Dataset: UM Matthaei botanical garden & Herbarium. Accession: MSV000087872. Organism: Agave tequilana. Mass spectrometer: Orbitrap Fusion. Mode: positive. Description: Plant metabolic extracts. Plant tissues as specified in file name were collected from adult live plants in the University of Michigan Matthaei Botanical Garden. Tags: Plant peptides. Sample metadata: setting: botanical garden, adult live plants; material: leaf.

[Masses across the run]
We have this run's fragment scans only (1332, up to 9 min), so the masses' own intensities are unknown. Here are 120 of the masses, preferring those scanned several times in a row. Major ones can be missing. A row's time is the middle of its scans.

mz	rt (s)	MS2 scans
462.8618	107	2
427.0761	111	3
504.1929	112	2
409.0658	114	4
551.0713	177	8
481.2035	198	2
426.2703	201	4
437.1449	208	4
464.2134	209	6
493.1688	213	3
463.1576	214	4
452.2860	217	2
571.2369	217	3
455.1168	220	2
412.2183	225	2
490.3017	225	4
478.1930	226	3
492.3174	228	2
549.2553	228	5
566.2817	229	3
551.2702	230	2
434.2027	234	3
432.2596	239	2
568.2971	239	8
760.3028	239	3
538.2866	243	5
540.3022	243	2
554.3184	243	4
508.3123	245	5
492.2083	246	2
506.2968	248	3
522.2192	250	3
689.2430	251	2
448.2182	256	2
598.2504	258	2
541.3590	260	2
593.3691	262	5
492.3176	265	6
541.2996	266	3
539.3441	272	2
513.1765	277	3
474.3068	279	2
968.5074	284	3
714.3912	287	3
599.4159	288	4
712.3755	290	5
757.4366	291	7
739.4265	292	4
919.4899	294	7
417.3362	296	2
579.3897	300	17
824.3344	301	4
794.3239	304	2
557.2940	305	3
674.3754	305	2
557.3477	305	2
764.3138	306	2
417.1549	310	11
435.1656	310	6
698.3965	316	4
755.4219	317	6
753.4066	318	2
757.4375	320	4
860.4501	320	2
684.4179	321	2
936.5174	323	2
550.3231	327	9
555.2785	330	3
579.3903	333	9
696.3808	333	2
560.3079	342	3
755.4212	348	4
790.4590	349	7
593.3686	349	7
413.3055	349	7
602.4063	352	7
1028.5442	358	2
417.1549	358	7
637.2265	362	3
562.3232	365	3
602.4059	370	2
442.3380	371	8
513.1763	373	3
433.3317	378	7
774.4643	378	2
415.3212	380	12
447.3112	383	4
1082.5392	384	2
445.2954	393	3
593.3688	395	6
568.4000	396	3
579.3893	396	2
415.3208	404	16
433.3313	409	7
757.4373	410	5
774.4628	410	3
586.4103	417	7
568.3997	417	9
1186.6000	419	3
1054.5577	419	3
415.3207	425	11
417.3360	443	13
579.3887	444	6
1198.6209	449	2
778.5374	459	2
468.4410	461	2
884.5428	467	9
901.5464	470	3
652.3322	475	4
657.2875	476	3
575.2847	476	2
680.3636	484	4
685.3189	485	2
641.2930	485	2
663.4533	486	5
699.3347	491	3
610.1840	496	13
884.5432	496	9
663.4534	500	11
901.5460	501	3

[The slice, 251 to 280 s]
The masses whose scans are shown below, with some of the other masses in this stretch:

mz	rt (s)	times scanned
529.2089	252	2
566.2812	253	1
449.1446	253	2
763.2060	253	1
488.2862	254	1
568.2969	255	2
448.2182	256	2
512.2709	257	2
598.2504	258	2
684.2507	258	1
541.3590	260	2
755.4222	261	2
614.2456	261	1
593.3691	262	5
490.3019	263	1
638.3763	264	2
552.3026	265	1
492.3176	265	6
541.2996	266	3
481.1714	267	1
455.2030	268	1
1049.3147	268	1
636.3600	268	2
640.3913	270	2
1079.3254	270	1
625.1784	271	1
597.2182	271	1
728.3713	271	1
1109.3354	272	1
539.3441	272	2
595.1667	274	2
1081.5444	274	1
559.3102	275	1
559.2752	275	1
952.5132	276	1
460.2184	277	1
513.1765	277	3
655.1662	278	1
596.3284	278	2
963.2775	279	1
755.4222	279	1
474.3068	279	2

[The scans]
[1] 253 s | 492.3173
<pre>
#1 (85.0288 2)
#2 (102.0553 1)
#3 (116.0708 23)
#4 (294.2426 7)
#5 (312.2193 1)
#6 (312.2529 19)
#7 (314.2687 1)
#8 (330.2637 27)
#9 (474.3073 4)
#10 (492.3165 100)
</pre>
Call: Likely formula C24H45NO9 ([M+H]+, ion C24H46NO9+). Estimated probability 0.73. Class: Fatty Acyls.
Assigned peaks:
  m/z 85.0288 C4H5O2+
  m/z 116.0708 C5H10NO2+
  m/z 294.2426 C18H32NO2+
  m/z 312.2529 C18H34NO3+
  m/z 330.2637 C18H36NO4+
  m/z 474.3073 C24H44NO8+
  m/z 492.3165 precursor

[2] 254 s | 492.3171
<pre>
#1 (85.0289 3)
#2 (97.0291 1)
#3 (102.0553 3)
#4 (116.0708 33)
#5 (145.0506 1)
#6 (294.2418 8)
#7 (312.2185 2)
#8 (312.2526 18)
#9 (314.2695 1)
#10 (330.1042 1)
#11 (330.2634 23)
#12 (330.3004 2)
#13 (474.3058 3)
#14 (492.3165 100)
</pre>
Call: Likely formula C24H45NO9 ([M+H]+, ion C24H46NO9+). Estimated probability 0.72. Class: Fatty Acyls.
Assigned peaks:
  m/z 85.0289 C4H5O2+
  m/z 102.0553 C4H8NO2+
  m/z 116.0708 C5H10NO2+
  m/z 294.2418 C18H32NO2+
  m/z 312.2526 C18H34NO3+
  m/z 314.2695 C18H36NO3+
  m/z 330.2634 C18H36NO4+
  m/z 330.3004 C19H40NO3+
  m/z 474.3058 C24H44NO8+
  m/z 492.3165 precursor

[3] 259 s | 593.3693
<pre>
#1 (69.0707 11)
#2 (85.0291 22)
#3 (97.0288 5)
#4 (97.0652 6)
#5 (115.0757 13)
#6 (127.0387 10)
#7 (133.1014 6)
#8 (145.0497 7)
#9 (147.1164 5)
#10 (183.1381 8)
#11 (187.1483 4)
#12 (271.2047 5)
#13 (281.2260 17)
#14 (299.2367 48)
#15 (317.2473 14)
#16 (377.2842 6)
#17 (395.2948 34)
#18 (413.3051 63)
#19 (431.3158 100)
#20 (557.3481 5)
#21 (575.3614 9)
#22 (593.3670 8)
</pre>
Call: Composition C33H53O9+; not identified further. Estimated probability 1.00.
Assigned peaks:
  m/z 69.0707 C5H9+
  m/z 85.0291 C4H5O2+
  m/z 97.0288 C5H5O2+
  m/z 97.0652 C6H9O+
  m/z 115.0757 C6H11O2+
  m/z 127.0387 C6H7O3+
  m/z 133.1014 C10H13+
  m/z 145.0497 C6H9O4+
  m/z 147.1164 C11H15+
  m/z 183.1381 C11H19O2+
  m/z 271.2047 C19H27O+
  m/z 281.2260 C21H29+
  m/z 299.2367 C21H31O+
  m/z 317.2473 C21H33O2+
  m/z 395.2948 C27H39O2+
  m/z 413.3051 C27H41O3+
  m/z 431.3158 C27H43O4+
  m/z 557.3481 C33H49O7+
  m/z 593.3670 precursor

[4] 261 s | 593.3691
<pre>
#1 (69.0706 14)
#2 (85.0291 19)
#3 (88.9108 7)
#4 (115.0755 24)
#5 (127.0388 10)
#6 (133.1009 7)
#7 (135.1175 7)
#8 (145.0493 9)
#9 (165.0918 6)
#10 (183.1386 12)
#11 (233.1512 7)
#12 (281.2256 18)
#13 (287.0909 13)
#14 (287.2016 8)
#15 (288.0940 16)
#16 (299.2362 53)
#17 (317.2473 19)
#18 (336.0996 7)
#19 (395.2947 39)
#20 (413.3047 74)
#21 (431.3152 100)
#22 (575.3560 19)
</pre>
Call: Composition C33H53O9+; not identified further. Estimated probability 1.00.
Assigned peaks:
  m/z 69.0706 C5H9+
  m/z 85.0291 C4H5O2+
  m/z 115.0755 C6H11O2+
  m/z 127.0388 C6H7O3+
  m/z 133.1009 C10H13+
  m/z 135.1175 C10H15+
  m/z 145.0493 C6H9O4+
  m/z 165.0918 C10H13O2+
  m/z 183.1386 C11H19O2+
  m/z 281.2256 C21H29+
  m/z 287.0909 C16H15O5+
  m/z 287.2016 C19H27O2+
  m/z 299.2362 C21H31O+
  m/z 317.2473 C21H33O2+
  m/z 395.2947 C27H39O2+
  m/z 413.3047 C27H41O3+
  m/z 431.3152 C27H43O4+

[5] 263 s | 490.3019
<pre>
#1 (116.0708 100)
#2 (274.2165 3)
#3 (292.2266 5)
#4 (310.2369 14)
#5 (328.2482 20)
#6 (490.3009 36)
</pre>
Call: Tentative composition C24H44NO9+. Estimated probability 0.84.
Assigned peaks:
  m/z 116.0708 C5H10NO2+
  m/z 292.2266 C18H30NO2+
  m/z 310.2369 C18H32NO3+
  m/z 328.2482 C18H34NO4+
  m/z 490.3009 precursor

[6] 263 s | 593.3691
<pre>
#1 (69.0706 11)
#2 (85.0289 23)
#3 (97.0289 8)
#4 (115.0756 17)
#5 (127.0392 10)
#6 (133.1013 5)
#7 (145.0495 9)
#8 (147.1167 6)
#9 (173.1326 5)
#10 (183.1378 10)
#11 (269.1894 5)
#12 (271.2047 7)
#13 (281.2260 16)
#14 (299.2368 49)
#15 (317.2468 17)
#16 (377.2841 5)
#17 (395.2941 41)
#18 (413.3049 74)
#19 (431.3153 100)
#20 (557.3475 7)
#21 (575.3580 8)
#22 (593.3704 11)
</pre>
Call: Composition C33H53O9+; not identified further. Estimated probability 1.00.
Assigned peaks:
  m/z 69.0706 C5H9+
  m/z 85.0289 C4H5O2+
  m/z 97.0289 C5H5O2+
  m/z 115.0756 C6H11O2+
  m/z 127.0392 C6H7O3+
  m/z 133.1013 C10H13+
  m/z 145.0495 C6H9O4+
  m/z 147.1167 C11H15+
  m/z 173.1326 C13H17+
  m/z 183.1378 C11H19O2+
  m/z 269.1894 C19H25O+
  m/z 281.2260 C21H29+
  m/z 299.2368 C21H31O+
  m/z 317.2468 C21H33O2+
  m/z 395.2941 C27H39O2+
  m/z 413.3049 C27H41O3+
  m/z 431.3153 C27H43O4+
  m/z 557.3475 C33H49O7+
  m/z 575.3580 C33H51O8+
  m/z 593.3704 precursor

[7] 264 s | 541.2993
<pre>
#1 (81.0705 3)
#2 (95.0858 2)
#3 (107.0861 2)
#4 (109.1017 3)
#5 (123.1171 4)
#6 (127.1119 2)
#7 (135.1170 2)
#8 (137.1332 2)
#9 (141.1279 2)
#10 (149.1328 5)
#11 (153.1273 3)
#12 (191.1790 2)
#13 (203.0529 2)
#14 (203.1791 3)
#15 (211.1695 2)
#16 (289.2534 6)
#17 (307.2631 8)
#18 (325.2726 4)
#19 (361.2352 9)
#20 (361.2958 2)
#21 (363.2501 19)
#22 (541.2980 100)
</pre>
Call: Likely formula C26H46O10 ([M+Na]+, ion C26H46NaO10+). A better scan would help confirm this. Estimated probability 0.81.
Assigned peaks:
  m/z 81.0705 C6H9+
  m/z 95.0858 C7H11+
  m/z 107.0861 C8H11+
  m/z 109.1017 C8H13+
  m/z 123.1171 C9H15+
  m/z 127.1119 C8H15O+
  m/z 135.1170 C10H15+
  m/z 137.1332 C10H17+
  m/z 141.1279 C9H17O+
  m/z 149.1328 C11H17+
  m/z 153.1273 C10H17O+
  m/z 191.1790 C14H23+
  m/z 203.0529 C6H12NaO6+
  m/z 203.1791 C15H23+
  m/z 211.1695 C13H23O2+
  m/z 289.2534 C20H33O+
  m/z 307.2631 C20H35O2+
  m/z 361.2352 C20H34NaO4+
  m/z 361.2958 C20H41O5+
  m/z 363.2501 C20H36NaO4+
  m/z 541.2980 precursor

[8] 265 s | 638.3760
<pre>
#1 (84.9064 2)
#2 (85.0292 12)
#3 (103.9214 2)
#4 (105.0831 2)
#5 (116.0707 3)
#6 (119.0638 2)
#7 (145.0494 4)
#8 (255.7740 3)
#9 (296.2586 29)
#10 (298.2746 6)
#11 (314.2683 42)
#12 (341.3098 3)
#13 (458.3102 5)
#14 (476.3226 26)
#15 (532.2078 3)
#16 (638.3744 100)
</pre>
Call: Tentatively the lipid Hex2Cer 18:1;O2 (C30H55NO13, [M+H]+). Estimated probability 0.51.
Assigned peaks:
  m/z 85.0292 C4H5O2+
  m/z 116.0707 C5H10NO2+
  m/z 145.0494 C6H9O4+
  m/z 296.2586 C18H34NO2+
  m/z 298.2746 C18H36NO2+
  m/z 314.2683 C18H36NO3+
  m/z 458.3102 C24H44NO7+
  m/z 476.3226 C24H46NO8+
  m/z 638.3744 precursor

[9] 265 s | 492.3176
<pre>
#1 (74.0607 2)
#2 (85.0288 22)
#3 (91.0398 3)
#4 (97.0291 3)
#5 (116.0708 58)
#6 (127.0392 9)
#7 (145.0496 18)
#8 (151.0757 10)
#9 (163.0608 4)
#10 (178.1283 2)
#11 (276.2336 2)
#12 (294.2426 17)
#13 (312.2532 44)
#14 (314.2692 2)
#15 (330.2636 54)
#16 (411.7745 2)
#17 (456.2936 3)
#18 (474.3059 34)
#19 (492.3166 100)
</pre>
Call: Likely formula C24H45NO9 ([M+H]+, ion C24H46NO9+). Estimated probability 0.72. Class: Fatty Acyls.
Assigned peaks:
  m/z 85.0288 C4H5O2+
  m/z 91.0398 C3H7O3+
  m/z 97.0291 C5H5O2+
  m/z 116.0708 C5H10NO2+
  m/z 127.0392 C6H7O3+
  m/z 145.0496 C6H9O4+
  m/z 151.0757 C9H11O2+
  m/z 163.0608 C6H11O5+
  m/z 294.2426 C18H32NO2+
  m/z 312.2532 C18H34NO3+
  m/z 314.2692 C18H36NO3+
  m/z 330.2636 C18H36NO4+
  m/z 474.3059 C24H44NO8+
  m/z 492.3166 precursor

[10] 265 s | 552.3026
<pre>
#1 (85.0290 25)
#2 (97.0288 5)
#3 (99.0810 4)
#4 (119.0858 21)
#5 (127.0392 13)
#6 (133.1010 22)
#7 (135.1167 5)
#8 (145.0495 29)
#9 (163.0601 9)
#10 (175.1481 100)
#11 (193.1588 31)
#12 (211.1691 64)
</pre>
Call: Likely formula C25H42O12 ([M+NH4]+, ion C25H46NO12+). Estimated probability 0.91. Class: Prenol lipids.
Candidates for C25H42O12 [M+NH4]+, with the chance of each:
  CC1=C(C=CC(C)OC2OC(CO)C(O)C(O)C2O)C(C)(C)CC(OC2OC(CO)C(O)C(O)C2O)C1, p=0.22
  3-hydroxy-beta-ionol 3-[glucosyl-(1->6)-glucoside], CC1=C(C=CC(C)O)C(C)(C)CC(OC2OC(COC3OC(CO)C(O)C(O)C3O)C(O)C(O)C2O)C1, p=0.06
  other, p=0.72
Assigned peaks:
  m/z 85.0290 C4H5O2+
  m/z 97.0288 C5H5O2+
  m/z 119.0858 C9H11+
  m/z 127.0392 C6H7O3+
  m/z 133.1010 C10H13+
  m/z 135.1167 C10H15+
  m/z 145.0495 C6H9O4+
  m/z 163.0601 C6H11O5+
  m/z 175.1481 C13H19+
  m/z 193.1588 C13H21O+
  m/z 211.1691 C13H23O2+

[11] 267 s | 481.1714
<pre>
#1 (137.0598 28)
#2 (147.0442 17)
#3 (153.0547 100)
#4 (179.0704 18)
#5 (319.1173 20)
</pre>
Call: Likely formula C23H28O11 ([M+H]+, ion C23H29O11+). Estimated probability 1.00. Class: Flavonoids.
Assigned peaks:
  m/z 137.0598 C8H9O2+
  m/z 147.0442 C9H7O2+
  m/z 153.0547 C8H9O3+
  m/z 179.0704 C10H11O3+
  m/z 319.1173 C17H19O6+

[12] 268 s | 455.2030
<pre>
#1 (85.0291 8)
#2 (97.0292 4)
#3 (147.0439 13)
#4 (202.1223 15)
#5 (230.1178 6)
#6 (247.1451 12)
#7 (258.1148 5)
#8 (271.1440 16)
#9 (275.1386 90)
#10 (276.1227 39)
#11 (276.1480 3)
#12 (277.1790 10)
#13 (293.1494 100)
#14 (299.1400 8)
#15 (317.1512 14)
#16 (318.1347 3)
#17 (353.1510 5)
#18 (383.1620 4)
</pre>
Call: Mass differences fit C6H10O5 to 293.1494, C6H12O6 to 275.1386. No formula scored well. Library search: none.

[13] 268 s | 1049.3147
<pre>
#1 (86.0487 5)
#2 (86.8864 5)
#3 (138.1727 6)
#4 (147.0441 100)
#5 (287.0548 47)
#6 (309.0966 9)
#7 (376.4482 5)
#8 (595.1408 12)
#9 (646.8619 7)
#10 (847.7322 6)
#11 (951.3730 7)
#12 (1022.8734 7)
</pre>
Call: Tentatively CC1OC(OCC2OC(Oc3c(-c4ccc(O)c(O)c4)oc4cc(OC5OC(C)C(O)C(O)C5O)cc(O)c4c3=O)C(OC3OC(C)C(O)C(O)C3O)C(O)C2OC(=O)C=Cc2ccc(O)cc2)C(O)C(O)C1O or a related isomer (C48H56O26, [M+H]+). Estimated probability 0.52. Class: Flavonoids. A better scan would help confirm this.
Candidates for C48H56O26 [M+H]+, with the chance of each:
  CC1OC(OCC2OC(Oc3c(-c4ccc(O)c(O)c4)oc4cc(OC5OC(C)C(O)C(O)C5O)cc(O)c4c3=O)C(OC3OC(C)C(O)C(O)C3O)C(O)C2OC(=O)C=Cc2ccc(O)cc2)C(O)C(O)C1O, p=0.06
  CC1OC(OCC2OC(Oc3c(-c4ccc(O)c(O)c4)oc4cc(OC5OC(C)C(O)C(O)C5O)cc(O)c4c3=O)C(OC3OC(C)C(O)C(O)C3O)C(OC(=O)C=Cc3ccc(O)cc3)C2O)C(O)C(O)C1O, p=0.03
  CC1OC(OC2C(O)C(C)OC(OCC3OC(OC4C(C)OC(Oc5cc(O)c6c(=O)c(O)c(-c7ccc(O)c(O)c7)oc6c5)C(O)C4O)C(O)C(O)C3OC(=O)C=Cc3ccc(O)cc3)C2O)C(O)C(O)C1O, p=0.03
  other, p=0.88
Assigned peaks:
  m/z 147.0441 C9H7O2+
  m/z 287.0548 C15H11O6+
  m/z 309.0966 C15H17O7+

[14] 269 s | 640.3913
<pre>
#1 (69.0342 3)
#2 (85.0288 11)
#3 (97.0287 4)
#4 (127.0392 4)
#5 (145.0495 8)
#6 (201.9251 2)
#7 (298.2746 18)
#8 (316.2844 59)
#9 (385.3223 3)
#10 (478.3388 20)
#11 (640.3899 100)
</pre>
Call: Likely formula C30H57NO13 ([M+H]+, ion C30H58NO13+). Estimated probability 0.74.
Assigned peaks:
  m/z 69.0342 C4H5O+
  m/z 85.0288 C4H5O2+
  m/z 97.0287 C5H5O2+
  m/z 127.0392 C6H7O3+
  m/z 145.0495 C6H9O4+
  m/z 298.2746 C18H36NO2+
  m/z 316.2844 C18H38NO3+
  m/z 478.3388 C24H48NO8+
  m/z 640.3899 precursor

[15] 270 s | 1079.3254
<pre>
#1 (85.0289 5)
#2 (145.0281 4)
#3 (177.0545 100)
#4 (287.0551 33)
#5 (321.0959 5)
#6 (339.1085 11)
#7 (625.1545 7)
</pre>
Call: Likely formula C49H58O27 ([M+H]+, ion C49H59O27+). Estimated probability 0.96. Class: Flavonoids.
Candidates for C49H58O27 [M+H]+, with the chance of each:
  COc1cc(C=CC(=O)OCC2OC(Oc3cc(O)c4c(=O)c(OC5OC(COC6OC(C)C(O)C(O)C6O)C(O)C(O)C5OC5OC(C)C(O)C(O)C5O)c(-c5ccc(O)cc5)oc4c3)C(O)C(O)C2O)ccc1O (in silico), p=0.10
  COc1cc(C=CC(=O)OCC2OC(OC3C(Oc4c(-c5ccc(O)cc5)oc5cc(OC6OC(C)C(O)C(O)C6O)cc(O)c5c4=O)OC(COC4OC(C)C(O)C(O)C4O)C(O)C3O)C(O)C(O)C2O)ccc1O (in silico), p=0.04
  COc1cc(C=CC(=O)OCC2OC(Oc3cc(O)c4c(=O)c(OC5OC(COC6OC(C)C(O)C(O)C6O)C(O)C(O)C5O)c(-c5ccc(O)cc5)oc4c3)C(OC3OC(C)C(O)C(O)C3O)C(O)C2O)ccc1O (in silico), p=0.03
  other, p=0.83
Assigned peaks:
  m/z 85.0289 C4H5O2+
  m/z 145.0281 C9H5O2+
  m/z 177.0545 C10H9O3+
  m/z 287.0551 C15H11O6+
  m/z 625.1545 C31H29O14+

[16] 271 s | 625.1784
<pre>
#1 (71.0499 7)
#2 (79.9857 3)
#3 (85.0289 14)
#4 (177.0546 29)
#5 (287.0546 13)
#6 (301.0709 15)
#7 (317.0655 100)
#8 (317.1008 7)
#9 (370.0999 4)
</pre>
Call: Composition C28H33O16+; not identified further. Estimated probability 1.00. Class: Flavonoids.
Assigned peaks:
  m/z 71.0499 C4H7O+
  m/z 85.0289 C4H5O2+
  m/z 177.0546 C10H9O3+
  m/z 287.0546 C15H11O6+
  m/z 301.0709 C16H13O6+
  m/z 317.0655 C16H13O7+

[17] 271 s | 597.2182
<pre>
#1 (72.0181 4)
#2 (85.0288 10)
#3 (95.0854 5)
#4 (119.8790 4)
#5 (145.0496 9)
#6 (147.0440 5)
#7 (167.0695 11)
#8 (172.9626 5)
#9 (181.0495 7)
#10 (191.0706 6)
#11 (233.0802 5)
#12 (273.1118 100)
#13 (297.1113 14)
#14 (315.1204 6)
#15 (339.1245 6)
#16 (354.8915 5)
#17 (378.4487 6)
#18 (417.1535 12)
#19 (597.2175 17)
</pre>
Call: Likely formula C28H36O14 ([M+H]+, ion C28H37O14+). Estimated probability 0.74.
Assigned peaks:
  m/z 85.0288 C4H5O2+
  m/z 95.0854 C7H11+
  m/z 145.0496 C6H9O4+
  m/z 147.0440 C9H7O2+
  m/z 167.0695 C9H11O3+
  m/z 181.0495 C9H9O4+
  m/z 191.0706 C11H11O3+
  m/z 233.0802 C13H13O4+
  m/z 273.1118 C16H17O4+
  m/z 297.1113 C18H17O4+
  m/z 417.1535 C22H25O8+
  m/z 597.2175 precursor

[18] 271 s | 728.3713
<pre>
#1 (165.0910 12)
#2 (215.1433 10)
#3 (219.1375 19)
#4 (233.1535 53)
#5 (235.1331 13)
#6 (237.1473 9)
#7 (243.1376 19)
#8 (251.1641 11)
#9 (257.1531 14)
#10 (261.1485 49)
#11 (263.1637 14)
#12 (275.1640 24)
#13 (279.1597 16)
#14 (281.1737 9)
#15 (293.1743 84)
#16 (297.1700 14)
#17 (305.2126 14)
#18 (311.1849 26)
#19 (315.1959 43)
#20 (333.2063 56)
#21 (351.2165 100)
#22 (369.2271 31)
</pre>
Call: Likely formula C32H54O17 ([M+NH4]+, ion C32H58NO17+). A better scan would help confirm this. Estimated probability 0.70.
Candidates for C32H54O17 [M+NH4]+, with the chance of each:
  Atractyloside H, C=C1C(O)C(OC2OC(COC3OCC(O)(CO)C3O)C(O)C(O)C2O)CC2(C)CCC(C(C)(C)OC3OC(CO)C(O)C(O)C3O)CC12, p=0.12
  other, p=0.88
Assigned peaks:
  m/z 165.0910 C10H13O2+
  m/z 215.1433 C15H19O+
  m/z 219.1375 C14H19O2+
  m/z 233.1535 C15H21O2+
  m/z 235.1331 C14H19O3+
  m/z 243.1376 C16H19O2+
  m/z 251.1641 C15H23O3+
  m/z 257.1531 C17H21O2+
  m/z 261.1485 C16H21O3+
  m/z 263.1637 C16H23O3+
  m/z 275.1640 C17H23O3+
  m/z 279.1597 C16H23O4+
  m/z 293.1743 C17H25O4+
  m/z 297.1700 C16H25O5+
  m/z 311.1849 C17H27O5+
  m/z 315.1959 C20H27O3+
  m/z 333.2063 C20H29O4+
  m/z 351.2165 C20H31O5+
  m/z 369.2271 C20H33O6+

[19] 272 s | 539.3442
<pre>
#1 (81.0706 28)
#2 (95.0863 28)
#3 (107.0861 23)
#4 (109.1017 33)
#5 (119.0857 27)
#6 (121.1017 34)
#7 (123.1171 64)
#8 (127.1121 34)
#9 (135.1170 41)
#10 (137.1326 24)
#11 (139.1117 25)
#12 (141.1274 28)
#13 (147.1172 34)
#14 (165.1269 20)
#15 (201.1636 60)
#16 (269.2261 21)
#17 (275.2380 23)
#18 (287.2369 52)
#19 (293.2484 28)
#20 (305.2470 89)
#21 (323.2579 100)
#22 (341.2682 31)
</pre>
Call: Small ions: 165.1269 C11H17O+, 147.1172 C11H15+, 141.1274 C9H17O+, 139.1117 C9H15O+, 137.1326 C10H17+, 135.1170 C10H15+, 127.1121 C8H15O+, 123.1171 C9H15+, 119.0857 C9H11+. No formula scored well. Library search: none.

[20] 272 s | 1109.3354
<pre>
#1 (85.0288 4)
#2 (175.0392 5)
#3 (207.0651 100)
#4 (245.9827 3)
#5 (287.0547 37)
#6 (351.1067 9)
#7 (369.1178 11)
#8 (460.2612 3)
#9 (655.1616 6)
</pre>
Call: Likely formula C50H60O28 ([M+H]+, ion C50H61O28+). Estimated probability 0.91. Class: Flavonoids.
Candidates for C50H60O28 [M+H]+, with the chance of each:
  COc1cc(C=CC(=O)OCC2OC(OC3C(Oc4c(-c5ccc(O)cc5)oc5cc(OC6OC(C)C(O)C(O)C6O)cc(O)c5c4=O)OC(COC4OC(C)C(O)C(O)C4O)C(O)C3O)C(O)C(O)C2O)cc(OC)c1O (in silico), p=0.04
  COc1cc(C=CC(=O)OCC2OC(Oc3cc(O)c4c(=O)c(OC5OC(COC6OC(C)C(O)C(O)C6O)C(O)C(O)C5OC5OC(C)C(O)C(O)C5O)c(-c5ccc(O)cc5)oc4c3)C(O)C(O)C2O)cc(OC)c1O (in silico), p=0.03
  COc1cc(C=CC(=O)OCC2OC(OCC3OC(Oc4c(-c5ccc(O)cc5)oc5cc(OC6OC(C)C(O)C(O)C6O)cc(O)c5c4=O)C(OC4OC(C)C(O)C(O)C4O)C(O)C3O)C(O)C(O)C2O)cc(OC)c1O (in silico), p=0.03
  other, p=0.90
Assigned peaks:
  m/z 85.0288 C4H5O2+
  m/z 175.0392 C10H7O3+
  m/z 207.0651 C11H11O4+
  m/z 287.0547 C15H11O6+
  m/z 351.1067 C17H19O8+
  m/z 369.1178 C17H21O9+

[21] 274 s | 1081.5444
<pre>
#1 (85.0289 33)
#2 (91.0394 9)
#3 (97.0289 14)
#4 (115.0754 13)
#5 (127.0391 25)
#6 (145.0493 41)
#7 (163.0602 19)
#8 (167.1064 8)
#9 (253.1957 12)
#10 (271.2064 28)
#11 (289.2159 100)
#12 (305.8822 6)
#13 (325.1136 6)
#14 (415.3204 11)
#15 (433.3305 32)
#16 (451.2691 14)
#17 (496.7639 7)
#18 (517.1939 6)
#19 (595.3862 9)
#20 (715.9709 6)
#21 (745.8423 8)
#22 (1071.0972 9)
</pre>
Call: Tentatively CC(CCC1(O)OC2CC3C4CCC5CC(OC6OC(CO)C(OC7OC(CO)C(O)C(O)C7OC7OC(CO)C(O)C(O)C7O)C(O)C6O)C(O)CC5(C)C4CCC3(C)C2C1C)COC1OC(CO)C(O)C(O)C1O or a related isomer (C51H86O25, [M+H-H2O]+). Estimated probability 0.51. Class: Steroids and steroid derivatives.
Assigned peaks:
  m/z 85.0289 C4H5O2+
  m/z 91.0394 C3H7O3+
  m/z 97.0289 C5H5O2+
  m/z 115.0754 C6H11O2+
  m/z 127.0391 C6H7O3+
  m/z 145.0493 C6H9O4+
  m/z 163.0602 C6H11O5+
  m/z 167.1064 C10H15O2+
  m/z 253.1957 C19H25+
  m/z 271.2064 C19H27O+
  m/z 289.2159 C19H29O2+
  m/z 325.1136 C12H21O10+
  m/z 415.3204 C27H43O3+
  m/z 433.3305 C27H45O4+
  m/z 451.2691 C25H39O7+
  m/z 517.1939 C41H25+

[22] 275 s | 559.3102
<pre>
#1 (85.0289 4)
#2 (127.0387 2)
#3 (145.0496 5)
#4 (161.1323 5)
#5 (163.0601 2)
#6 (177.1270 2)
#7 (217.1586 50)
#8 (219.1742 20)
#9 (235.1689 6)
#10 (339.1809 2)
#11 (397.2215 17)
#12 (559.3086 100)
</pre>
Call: Tentative composition C26H48NaO11+. A better scan would help confirm this. Estimated probability 0.78.
Assigned peaks:
  m/z 85.0289 C4H5O2+
  m/z 127.0387 C6H7O3+
  m/z 145.0496 C6H9O4+
  m/z 161.1323 C12H17+
  m/z 177.1270 C12H17O+
  m/z 217.1586 C15H21O+
  m/z 219.1742 C15H23O+
  m/z 235.1689 C15H23O2+
  m/z 559.3086 precursor

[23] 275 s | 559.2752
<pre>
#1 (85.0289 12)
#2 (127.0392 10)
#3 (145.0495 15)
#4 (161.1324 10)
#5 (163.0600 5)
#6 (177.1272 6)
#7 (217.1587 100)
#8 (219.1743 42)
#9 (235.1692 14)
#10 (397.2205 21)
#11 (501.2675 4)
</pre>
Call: Tentative composition C27H43O12+. Estimated probability 0.83.
Assigned peaks:
  m/z 85.0289 C4H5O2+
  m/z 127.0392 C6H7O3+
  m/z 145.0495 C6H9O4+
  m/z 161.1324 C12H17+
  m/z 163.0600 C6H11O5+
  m/z 177.1272 C12H17O+
  m/z 217.1587 C15H21O+
  m/z 219.1743 C15H23O+
  m/z 235.1692 C15H23O2+

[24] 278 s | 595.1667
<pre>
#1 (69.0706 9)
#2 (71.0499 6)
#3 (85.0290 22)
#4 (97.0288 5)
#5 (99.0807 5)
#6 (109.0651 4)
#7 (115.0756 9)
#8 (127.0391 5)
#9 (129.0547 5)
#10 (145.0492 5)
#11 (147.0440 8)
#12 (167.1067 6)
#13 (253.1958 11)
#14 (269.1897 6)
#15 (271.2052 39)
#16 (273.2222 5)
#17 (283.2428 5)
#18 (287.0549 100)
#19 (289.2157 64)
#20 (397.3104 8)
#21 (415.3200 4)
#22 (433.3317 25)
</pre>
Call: Composition C27H31O15+; not identified further. Estimated probability 1.00. Class: Flavonoids.
Assigned peaks:
  m/z 69.0706 C5H9+
  m/z 71.0499 C4H7O+
  m/z 85.0290 C4H5O2+
  m/z 97.0288 C5H5O2+
  m/z 99.0807 C6H11O+
  m/z 109.0651 C7H9O+
  m/z 115.0756 C6H11O2+
  m/z 127.0391 C6H7O3+
  m/z 129.0547 C6H9O3+
  m/z 145.0492 C6H9O4+
  m/z 147.0440 C9H7O2+
  m/z 167.1067 C10H15O2+
  m/z 253.1958 C19H25+
  m/z 269.1897 C19H25O+
  m/z 271.2052 C19H27O+
  m/z 287.0549 C15H11O6+

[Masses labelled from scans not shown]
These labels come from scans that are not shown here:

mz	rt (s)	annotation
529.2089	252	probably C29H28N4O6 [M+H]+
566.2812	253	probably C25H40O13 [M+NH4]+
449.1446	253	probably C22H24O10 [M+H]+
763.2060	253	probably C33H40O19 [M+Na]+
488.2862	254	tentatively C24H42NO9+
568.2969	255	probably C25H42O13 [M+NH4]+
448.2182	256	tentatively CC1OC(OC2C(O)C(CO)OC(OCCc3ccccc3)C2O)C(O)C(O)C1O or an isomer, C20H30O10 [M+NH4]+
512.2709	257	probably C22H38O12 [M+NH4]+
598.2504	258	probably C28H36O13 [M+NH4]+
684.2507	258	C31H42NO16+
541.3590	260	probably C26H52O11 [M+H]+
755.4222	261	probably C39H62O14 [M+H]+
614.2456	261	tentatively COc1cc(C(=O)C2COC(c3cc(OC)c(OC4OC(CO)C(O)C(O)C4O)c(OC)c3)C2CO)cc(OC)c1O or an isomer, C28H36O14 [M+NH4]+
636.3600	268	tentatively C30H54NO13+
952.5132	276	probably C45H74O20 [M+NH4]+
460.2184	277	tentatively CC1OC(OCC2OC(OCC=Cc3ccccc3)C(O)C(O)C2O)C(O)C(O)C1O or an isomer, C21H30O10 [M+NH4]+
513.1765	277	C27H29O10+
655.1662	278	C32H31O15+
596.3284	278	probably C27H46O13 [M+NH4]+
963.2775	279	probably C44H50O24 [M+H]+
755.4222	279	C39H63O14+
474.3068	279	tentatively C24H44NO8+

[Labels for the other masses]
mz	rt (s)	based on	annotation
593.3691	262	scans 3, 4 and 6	C33H53O9+
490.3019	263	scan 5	tentatively C24H44NO9+
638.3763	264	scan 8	tentatively Hex2Cer 18:1;O2, C30H55NO13 [M+H]+
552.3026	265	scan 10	probably C25H42O12 [M+NH4]+
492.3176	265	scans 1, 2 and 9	probably C24H45NO9 [M+H]+
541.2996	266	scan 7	probably C26H46O10 [M+Na]+
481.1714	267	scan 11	probably C23H28O11 [M+H]+
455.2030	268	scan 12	unknown
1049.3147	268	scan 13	tentatively CC1OC(OCC2OC(Oc3c(-c4ccc(O)c(O)c4)oc4cc(OC5OC(C)C(O)C(O)C5O)cc(O)c4c3=O)C(OC3OC(C)C(O)C(O)C3O)C(O)C2OC(=O)C=Cc2ccc(O)cc2)C(O)C(O)C1O or an isomer, C48H56O26 [M+H]+
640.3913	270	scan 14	probably C30H57NO13 [M+H]+
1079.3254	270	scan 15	probably C49H58O27 [M+H]+
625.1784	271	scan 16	C28H33O16+
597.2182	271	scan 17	probably C28H36O14 [M+H]+
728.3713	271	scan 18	probably C32H54O17 [M+NH4]+
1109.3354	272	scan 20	probably C50H60O28 [M+H]+
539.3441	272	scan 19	unknown
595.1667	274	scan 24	C27H31O15+
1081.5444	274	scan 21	tentatively CC(CCC1(O)OC2CC3C4CCC5CC(OC6OC(CO)C(OC7OC(CO)C(O)C(O)C7OC7OC(CO)C(O)C(O)C7O)C(O)C6O)C(O)CC5(C)C4CCC3(C)C2C1C)COC1OC(CO)C(O)C(O)C1O or an isomer, C51H86O25 [M+H-H2O]+
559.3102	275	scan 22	tentatively C26H48NaO11+
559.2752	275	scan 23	tentatively C27H43O12+